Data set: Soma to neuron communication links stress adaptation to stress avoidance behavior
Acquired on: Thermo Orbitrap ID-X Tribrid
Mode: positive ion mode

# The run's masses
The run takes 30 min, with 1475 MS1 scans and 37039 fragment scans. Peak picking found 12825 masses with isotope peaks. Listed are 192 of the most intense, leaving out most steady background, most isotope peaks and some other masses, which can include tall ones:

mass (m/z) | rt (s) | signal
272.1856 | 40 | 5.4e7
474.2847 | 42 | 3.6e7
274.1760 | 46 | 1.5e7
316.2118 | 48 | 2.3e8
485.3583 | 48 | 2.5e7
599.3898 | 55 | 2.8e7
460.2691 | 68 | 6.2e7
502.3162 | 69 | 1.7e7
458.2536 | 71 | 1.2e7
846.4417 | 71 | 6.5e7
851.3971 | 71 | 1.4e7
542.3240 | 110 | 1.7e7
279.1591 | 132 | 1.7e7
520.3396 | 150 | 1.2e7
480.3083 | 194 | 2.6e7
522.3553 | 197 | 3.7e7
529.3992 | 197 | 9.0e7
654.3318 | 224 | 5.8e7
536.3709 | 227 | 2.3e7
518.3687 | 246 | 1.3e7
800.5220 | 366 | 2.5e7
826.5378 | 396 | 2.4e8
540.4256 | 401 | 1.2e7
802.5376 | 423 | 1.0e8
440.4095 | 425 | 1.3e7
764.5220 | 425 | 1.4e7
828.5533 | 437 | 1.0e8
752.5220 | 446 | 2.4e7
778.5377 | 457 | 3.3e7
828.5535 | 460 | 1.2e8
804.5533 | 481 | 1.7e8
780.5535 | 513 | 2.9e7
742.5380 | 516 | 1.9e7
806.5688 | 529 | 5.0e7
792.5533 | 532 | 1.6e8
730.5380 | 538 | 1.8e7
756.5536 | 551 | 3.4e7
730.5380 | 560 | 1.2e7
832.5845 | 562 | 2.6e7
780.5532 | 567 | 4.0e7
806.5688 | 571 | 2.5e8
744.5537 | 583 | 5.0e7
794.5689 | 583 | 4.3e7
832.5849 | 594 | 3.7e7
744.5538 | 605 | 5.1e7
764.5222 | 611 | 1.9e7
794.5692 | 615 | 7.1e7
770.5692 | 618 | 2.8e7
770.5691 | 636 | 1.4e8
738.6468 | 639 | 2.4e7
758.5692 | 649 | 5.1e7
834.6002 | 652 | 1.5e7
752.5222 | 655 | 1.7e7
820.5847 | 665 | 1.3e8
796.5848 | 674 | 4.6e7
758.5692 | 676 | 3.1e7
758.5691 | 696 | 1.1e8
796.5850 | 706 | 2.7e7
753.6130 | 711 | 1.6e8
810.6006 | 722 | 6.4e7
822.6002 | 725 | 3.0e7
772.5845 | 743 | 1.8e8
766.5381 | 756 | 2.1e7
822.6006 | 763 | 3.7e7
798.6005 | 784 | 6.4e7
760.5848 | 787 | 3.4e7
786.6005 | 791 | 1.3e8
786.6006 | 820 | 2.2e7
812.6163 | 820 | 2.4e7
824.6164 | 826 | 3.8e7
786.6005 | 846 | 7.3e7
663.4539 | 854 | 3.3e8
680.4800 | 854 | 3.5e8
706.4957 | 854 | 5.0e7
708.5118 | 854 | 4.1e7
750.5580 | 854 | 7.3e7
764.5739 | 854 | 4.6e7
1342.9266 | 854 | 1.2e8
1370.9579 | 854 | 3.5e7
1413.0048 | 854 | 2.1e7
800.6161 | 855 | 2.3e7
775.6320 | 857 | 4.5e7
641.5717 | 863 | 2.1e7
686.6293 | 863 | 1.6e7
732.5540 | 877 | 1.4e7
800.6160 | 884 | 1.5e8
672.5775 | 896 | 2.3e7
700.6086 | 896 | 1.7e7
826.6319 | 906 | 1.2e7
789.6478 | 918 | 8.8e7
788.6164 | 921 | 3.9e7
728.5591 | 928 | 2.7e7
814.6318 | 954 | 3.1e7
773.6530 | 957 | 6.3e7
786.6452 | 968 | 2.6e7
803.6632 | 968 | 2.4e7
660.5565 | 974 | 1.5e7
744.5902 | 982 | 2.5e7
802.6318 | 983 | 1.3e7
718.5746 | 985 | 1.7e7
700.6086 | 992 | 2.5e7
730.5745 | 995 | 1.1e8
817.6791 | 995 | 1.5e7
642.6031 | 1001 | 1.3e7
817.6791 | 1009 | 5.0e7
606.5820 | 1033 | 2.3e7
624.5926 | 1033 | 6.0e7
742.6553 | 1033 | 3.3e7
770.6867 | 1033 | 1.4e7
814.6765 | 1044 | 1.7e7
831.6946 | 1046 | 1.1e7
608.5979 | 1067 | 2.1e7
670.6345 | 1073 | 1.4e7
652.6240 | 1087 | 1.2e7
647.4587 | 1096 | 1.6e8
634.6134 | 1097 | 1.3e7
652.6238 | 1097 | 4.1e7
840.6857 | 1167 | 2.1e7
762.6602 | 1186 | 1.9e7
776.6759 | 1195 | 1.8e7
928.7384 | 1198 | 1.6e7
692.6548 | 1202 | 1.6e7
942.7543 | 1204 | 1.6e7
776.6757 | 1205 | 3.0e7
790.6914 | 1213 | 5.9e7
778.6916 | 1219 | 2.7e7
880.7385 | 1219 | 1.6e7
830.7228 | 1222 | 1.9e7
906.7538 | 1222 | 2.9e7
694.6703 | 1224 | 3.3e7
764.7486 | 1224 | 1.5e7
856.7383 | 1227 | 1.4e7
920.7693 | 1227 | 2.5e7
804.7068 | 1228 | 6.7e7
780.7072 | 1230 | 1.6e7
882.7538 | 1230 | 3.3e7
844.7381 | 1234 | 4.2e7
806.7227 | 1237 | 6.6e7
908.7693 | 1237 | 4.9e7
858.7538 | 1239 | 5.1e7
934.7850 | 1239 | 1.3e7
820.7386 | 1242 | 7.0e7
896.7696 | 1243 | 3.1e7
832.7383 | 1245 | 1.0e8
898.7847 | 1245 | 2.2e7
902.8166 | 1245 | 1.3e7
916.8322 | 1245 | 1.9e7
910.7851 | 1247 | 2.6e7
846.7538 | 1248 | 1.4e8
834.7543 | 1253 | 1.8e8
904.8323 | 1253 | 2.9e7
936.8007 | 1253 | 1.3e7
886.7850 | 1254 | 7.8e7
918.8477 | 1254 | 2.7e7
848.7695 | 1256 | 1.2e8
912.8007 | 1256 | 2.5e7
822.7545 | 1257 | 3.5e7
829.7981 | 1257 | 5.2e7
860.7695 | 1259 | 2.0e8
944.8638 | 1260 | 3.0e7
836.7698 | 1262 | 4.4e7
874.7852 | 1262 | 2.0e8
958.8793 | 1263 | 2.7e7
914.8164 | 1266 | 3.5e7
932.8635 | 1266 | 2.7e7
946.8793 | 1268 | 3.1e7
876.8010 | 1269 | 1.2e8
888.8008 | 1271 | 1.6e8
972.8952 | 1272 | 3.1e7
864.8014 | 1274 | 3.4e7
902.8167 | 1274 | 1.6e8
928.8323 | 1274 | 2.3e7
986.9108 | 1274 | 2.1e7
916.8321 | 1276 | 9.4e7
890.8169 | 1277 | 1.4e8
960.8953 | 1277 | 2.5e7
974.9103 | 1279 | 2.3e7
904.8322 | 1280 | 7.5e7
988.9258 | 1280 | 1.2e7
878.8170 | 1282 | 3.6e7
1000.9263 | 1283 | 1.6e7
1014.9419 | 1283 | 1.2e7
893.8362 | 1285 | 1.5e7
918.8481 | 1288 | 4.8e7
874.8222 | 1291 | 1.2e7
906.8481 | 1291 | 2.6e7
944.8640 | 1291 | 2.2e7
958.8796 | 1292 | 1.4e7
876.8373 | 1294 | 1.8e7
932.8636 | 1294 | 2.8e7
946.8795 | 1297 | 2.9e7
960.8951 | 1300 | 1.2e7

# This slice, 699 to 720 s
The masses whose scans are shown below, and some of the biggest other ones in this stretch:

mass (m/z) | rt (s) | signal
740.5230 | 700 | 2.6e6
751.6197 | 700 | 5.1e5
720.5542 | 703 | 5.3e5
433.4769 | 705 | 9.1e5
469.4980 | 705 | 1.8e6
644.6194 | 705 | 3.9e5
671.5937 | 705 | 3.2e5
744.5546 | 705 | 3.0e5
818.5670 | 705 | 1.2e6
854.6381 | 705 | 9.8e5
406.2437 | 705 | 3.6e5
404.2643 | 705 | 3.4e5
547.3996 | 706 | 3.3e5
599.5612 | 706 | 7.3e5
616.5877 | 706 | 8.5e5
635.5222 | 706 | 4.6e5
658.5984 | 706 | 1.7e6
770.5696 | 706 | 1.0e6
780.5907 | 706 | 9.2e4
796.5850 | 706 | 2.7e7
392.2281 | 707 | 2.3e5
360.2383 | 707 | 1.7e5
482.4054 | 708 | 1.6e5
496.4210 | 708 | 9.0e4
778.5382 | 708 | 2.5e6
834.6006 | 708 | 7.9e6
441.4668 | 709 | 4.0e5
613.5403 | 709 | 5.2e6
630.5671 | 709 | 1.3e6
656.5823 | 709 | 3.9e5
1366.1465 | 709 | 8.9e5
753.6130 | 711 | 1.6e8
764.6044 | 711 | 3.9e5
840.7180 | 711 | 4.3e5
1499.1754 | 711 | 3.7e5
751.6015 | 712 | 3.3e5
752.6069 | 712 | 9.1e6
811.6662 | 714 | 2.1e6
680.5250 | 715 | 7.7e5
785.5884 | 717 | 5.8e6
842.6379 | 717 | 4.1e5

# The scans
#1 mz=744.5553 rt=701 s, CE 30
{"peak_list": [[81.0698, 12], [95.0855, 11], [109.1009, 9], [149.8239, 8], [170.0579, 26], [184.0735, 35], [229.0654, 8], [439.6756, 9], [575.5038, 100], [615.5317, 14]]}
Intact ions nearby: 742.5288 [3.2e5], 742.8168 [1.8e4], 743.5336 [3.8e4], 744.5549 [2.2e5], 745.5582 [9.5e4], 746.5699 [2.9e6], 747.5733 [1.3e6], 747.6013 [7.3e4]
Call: Likely formula C41H78NO8P ([M+H]+, ion C41H79NO8P+). Confidence 0.97. Likely class: Glycerophospholipids.
Fragment ions:
  575.5038 C37H67O4+ (C4H12NO4P lost)
  184.0735 C5H15NO4P+
  170.0579 C4H13NO4P+
  109.1009 C8H13+
  95.0855 C7H11+
  81.0698 C6H9+
Ranked candidates for C41H78NO8P [M+H]+:
  CCCCCC=CCC=CCCCCCCCC(=O)OC(COC(=O)CCCCCCCCCCCCCCC)COP(=O)(O)OCCN(C)C (19%)
  CCCCCC=CCC=CCCCCCCCC(=O)OCC(COP(=O)(O)OCCN(C)C)OC(=O)CCCCCCCCCCCCCCC (18%)
  CCCCC=CCCCCCCCC(=O)OCC(COP(=O)(O)OCCN(C)C)OC(=O)CCCCCCCCCC=CCCCCCCCC (5%)
  none of these (58%)

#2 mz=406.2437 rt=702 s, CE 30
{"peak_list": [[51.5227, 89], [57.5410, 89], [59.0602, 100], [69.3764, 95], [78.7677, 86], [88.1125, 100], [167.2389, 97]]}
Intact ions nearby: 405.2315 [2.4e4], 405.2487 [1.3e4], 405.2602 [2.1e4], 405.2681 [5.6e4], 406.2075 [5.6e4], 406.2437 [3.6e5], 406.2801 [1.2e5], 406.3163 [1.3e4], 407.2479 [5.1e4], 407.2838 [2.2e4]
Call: Best ion formula, uncertain: C19H36NO8+. This scan alone may not settle the call. Some main peaks are unassigned, so the spectrum may be mixed.

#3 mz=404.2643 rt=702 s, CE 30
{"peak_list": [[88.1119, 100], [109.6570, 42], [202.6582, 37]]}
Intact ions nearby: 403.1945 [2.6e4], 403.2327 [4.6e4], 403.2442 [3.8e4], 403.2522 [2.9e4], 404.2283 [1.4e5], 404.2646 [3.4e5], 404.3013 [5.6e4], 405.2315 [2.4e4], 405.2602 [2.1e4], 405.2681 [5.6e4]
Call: Best ion formula, uncertain: C20H38NO7+. Another ion of the same compound would help confirm this. Confidence 0.86.
Fragment ions:
  88.1119 C5H14N+

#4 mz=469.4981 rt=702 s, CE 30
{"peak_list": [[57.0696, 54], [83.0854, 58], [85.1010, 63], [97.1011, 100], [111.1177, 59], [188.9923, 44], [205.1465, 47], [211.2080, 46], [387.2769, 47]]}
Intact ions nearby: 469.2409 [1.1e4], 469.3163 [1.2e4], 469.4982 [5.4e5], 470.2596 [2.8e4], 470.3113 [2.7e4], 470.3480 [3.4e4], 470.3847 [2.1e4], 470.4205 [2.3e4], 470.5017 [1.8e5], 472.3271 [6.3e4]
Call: Best ion formula, uncertain: C31H65O2+. Confidence 0.55.
Fragment ions:
  97.1011 C7H13+
  85.1010 C6H13+
  83.0854 C6H11+
  57.0696 C4H9+
Ranked candidates for C31H64O2 [M+H]+:
  hentriacontane-2,6-diol, CCCCCCCCCCCCCCCCCCCCCCCCCC(O)CCCC(C)O (16%)
  6,8-Hentriacontanediol, CCCCCCCCCCCCCCCCCCCCCCCC(O)CC(O)CCCCC (8%)
  hentriacontane-1,16-diol, CCCCCCCCCCCCCCCC(O)CCCCCCCCCCCCCCCO (7%)
  hentriacontane-1,1-diol, CCCCCCCCCCCCCCCCCCCCCCCCCCCCCCC(O)O (4%)
  CCCCCCCCCCCCCCCCC(O)CCCCCCC(O)CCCCCCC (3%)
  none of these (62%)

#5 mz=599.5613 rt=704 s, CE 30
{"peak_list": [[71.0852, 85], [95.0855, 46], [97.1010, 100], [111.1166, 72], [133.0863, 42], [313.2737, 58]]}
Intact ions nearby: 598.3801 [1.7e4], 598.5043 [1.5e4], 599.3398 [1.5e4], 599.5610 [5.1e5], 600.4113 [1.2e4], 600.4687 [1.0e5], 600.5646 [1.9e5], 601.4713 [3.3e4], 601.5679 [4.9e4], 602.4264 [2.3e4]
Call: Likely formula C37H74O5 ([M+H]+, ion C37H75O5+). Confidence 0.76.
Fragment ions:
  313.2737 C19H37O3+
  111.1166 C8H15+
  97.1010 C7H13+
  95.0855 C7H11+
  71.0852 C5H11+

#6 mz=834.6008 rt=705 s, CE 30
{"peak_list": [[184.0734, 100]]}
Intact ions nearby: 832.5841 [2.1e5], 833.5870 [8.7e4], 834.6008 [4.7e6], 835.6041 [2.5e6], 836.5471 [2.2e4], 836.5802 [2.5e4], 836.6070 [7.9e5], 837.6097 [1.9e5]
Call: Likely formula C48H84NO8P ([M+H]+, ion C48H85NO8P+). Confidence 1.00.
Fragment ions:
  184.0734 C5H15NO4P+

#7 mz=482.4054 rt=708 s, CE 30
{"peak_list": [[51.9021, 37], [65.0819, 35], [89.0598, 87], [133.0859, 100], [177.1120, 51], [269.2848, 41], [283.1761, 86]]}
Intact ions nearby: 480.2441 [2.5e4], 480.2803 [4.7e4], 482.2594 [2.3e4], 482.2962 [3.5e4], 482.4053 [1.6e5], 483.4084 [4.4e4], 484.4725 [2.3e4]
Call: Tentatively CCCCCCCCCCCCCOCCOCCOCCOCCOCCOCCO or a related isomer (C25H52O7, [M+NH4]+). Confidence 0.52. Likely class: Organooxygen compounds.
Ranked candidates for C25H52O7 [M+NH4]+:
  CCCCCCCCCCCCCOCCOCCOCCOCCOCCOCCO (44%)
  none of these (56%)

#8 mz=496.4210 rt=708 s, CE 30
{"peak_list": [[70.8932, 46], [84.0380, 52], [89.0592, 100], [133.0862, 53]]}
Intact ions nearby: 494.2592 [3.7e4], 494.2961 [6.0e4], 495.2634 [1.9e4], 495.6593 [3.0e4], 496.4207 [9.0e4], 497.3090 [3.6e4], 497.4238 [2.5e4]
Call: Likely formula C26H54O7 ([M+NH4]+, ion C26H58NO7+). This scan alone may not settle the call. Confidence 0.90.
Ranked candidates for C26H54O7 [M+NH4]+:
  3,6,9,12,15,18-Hexaoxadotriacontan-1-ol, CCCCCCCCCCCCCCOCCOCCOCCOCCOCCOCCO (34%)
  none of these (66%)

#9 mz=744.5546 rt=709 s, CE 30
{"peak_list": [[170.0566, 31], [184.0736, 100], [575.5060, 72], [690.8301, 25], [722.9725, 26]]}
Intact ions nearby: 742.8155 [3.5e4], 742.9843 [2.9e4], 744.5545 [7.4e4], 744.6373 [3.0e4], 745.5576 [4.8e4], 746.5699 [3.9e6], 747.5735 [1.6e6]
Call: Best ion formula, uncertain: C41H79NO8P+. This scan alone may not settle the call. Confidence 0.70.
Fragment ions:
  575.5060 C40H65NO+•
  184.0736 C5H15NO4P+
  170.0566 C4H13NO4P+

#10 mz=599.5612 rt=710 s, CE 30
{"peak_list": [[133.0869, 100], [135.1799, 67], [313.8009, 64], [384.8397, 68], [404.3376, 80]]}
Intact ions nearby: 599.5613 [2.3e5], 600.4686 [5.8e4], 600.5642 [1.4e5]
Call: Best ion formula, uncertain: C37H75O5+. This scan alone may not settle the call. Some main peaks are unassigned, so the spectrum may be mixed.

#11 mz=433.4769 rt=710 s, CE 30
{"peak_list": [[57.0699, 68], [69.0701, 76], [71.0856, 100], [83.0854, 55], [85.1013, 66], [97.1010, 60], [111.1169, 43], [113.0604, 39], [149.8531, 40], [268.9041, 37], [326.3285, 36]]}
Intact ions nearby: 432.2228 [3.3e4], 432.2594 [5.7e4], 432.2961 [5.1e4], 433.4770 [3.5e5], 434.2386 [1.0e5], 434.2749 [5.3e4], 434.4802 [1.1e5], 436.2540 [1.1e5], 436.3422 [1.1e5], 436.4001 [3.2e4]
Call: Best ion formula, uncertain: C31H61+. This scan alone may not settle the call. Confidence 0.83.
Fragment ions:
  111.1169 C8H15+
  97.1010 C7H13+
  85.1013 C6H13+
  83.0854 C6H11+
  71.0856 C5H11+
  69.0701 C5H9+
  57.0699 C4H9+

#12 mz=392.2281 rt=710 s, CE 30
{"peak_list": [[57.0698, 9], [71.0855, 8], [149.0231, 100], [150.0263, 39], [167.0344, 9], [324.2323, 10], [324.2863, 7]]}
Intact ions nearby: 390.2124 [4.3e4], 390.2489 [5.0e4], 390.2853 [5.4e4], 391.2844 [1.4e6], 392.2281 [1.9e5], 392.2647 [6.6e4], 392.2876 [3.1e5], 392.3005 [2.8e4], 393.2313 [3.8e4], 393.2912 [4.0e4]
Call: Best ion formula, uncertain: C18H34NO8+. The call may need more than this one scan. Confidence 0.73. The spectrum may be mixed.
Fragment ions:
  167.0344 C8H7O4+
  149.0231 C8H5O3+
  71.0855 C5H11+
  57.0698 C4H9+

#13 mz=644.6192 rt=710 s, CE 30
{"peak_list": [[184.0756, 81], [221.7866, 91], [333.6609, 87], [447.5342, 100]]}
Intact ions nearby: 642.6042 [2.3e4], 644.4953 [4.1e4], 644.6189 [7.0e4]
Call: Likely inorganic or metal-containing ion. Confidence 0.65.

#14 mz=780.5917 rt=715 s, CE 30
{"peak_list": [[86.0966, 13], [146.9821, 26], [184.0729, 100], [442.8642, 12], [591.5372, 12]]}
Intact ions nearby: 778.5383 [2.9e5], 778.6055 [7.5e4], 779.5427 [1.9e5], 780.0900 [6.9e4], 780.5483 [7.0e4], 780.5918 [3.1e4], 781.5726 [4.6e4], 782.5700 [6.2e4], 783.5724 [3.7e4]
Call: Best ion formula, uncertain: C45H83NO7P+. The spectrum may be mixed.
Fragment ions:
  591.5372 C41H69NO+•
  184.0729 C5H15NO4P+
  86.0966 C5H12N+

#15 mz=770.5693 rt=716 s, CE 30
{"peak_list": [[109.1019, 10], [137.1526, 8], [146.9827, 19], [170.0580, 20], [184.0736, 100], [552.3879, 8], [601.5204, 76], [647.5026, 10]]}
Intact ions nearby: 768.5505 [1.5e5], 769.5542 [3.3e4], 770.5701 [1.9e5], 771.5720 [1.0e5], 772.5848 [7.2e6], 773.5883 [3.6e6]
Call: Tentatively PE-NMe2(18:2(9Z,12Z)/18:1(9Z)), CCCCCC=CCC=CCCCCCCCC(=O)OCC(COP(=O)(O)OCCN(C)C)OC(=O)CCCCCCCC=CCCCCCCCC or a related isomer (C43H80NO8P, [M+H]+). Confidence 0.52. Likely class: Glycerophospholipids.
Fragment ions:
  647.5026 C39H70NO4P+•
  601.5204 C42H67NO+•
  184.0736 C5H15NO4P+
  170.0580 C4H13NO4P+
  109.1019 C8H13+

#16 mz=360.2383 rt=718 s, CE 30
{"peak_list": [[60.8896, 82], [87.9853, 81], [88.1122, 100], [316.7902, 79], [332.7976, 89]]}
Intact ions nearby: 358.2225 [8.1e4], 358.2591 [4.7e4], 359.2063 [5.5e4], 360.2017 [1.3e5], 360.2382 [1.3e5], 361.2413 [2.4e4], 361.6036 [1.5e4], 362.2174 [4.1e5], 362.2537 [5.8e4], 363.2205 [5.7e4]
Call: Best ion formula, uncertain: C18H34NO6+. Another ion of the same compound would help confirm this. Some main peaks are unassigned, so the spectrum may be mixed. The spectrum may be mixed.

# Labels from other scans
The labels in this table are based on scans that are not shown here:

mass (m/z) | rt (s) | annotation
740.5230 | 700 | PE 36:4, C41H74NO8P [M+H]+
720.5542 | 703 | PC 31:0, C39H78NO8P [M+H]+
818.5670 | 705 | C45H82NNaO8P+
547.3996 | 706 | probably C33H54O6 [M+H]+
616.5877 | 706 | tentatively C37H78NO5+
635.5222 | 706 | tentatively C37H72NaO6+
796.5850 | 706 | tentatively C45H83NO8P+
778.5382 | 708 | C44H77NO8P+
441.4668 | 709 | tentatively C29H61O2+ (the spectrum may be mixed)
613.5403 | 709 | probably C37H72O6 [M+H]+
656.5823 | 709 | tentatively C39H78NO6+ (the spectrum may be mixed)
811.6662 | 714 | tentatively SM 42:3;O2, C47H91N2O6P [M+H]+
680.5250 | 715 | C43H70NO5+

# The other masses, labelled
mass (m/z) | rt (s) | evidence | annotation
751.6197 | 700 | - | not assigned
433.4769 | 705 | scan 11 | tentatively C31H61+
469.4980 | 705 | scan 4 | tentatively C31H65O2+
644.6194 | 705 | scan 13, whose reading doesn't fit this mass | not assigned
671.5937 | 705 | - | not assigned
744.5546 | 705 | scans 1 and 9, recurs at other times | probably C41H78NO8P [M+H]+ (perhaps background, or a peak's tail)
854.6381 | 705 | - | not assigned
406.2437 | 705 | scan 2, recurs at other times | tentatively C19H36NO8+ (the spectrum may be mixed) (perhaps background, or a peak's tail)
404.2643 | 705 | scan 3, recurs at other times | tentatively C20H38NO7+ (perhaps background, or a peak's tail)
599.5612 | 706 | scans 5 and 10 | probably C37H74O5 [M+H]+
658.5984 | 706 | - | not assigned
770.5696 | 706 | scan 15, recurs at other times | tentatively PE-NMe2(18:2(9Z,12Z)/18:1(9Z)) or an isomer, C43H80NO8P [M+H]+ (perhaps background, or a peak's tail)
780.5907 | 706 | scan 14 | tentatively C45H83NO7P+ (the spectrum may be mixed)
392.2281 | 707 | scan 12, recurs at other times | tentatively C18H34NO8+ (the spectrum may be mixed) (perhaps background, or a peak's tail)
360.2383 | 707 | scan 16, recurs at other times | tentatively C18H34NO6+ (the spectrum may be mixed) (perhaps background, or a peak's tail)
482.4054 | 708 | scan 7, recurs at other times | tentatively CCCCCCCCCCCCCOCCOCCOCCOCCOCCOCCO or an isomer, C25H52O7 [M+NH4]+, usually a lab contaminant (perhaps background, or a peak's tail)
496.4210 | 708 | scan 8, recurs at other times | probably C26H54O7 [M+NH4]+ (perhaps background, or a peak's tail)
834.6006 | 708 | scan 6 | probably C48H84NO8P [M+H]+
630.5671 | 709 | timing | probably [M+NH4]+ of the molecule that gives 613.5403 (C37H72O6)
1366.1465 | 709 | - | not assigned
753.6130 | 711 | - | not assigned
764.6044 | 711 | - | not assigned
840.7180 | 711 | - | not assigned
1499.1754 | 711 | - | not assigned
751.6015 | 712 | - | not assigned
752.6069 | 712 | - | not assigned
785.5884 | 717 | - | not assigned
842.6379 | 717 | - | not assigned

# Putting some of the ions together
- At 709 s, 2 masses probably come from one molecule, C37H72O6: 613.5403 [M+H]+ and 630.5671 [M+NH4]+.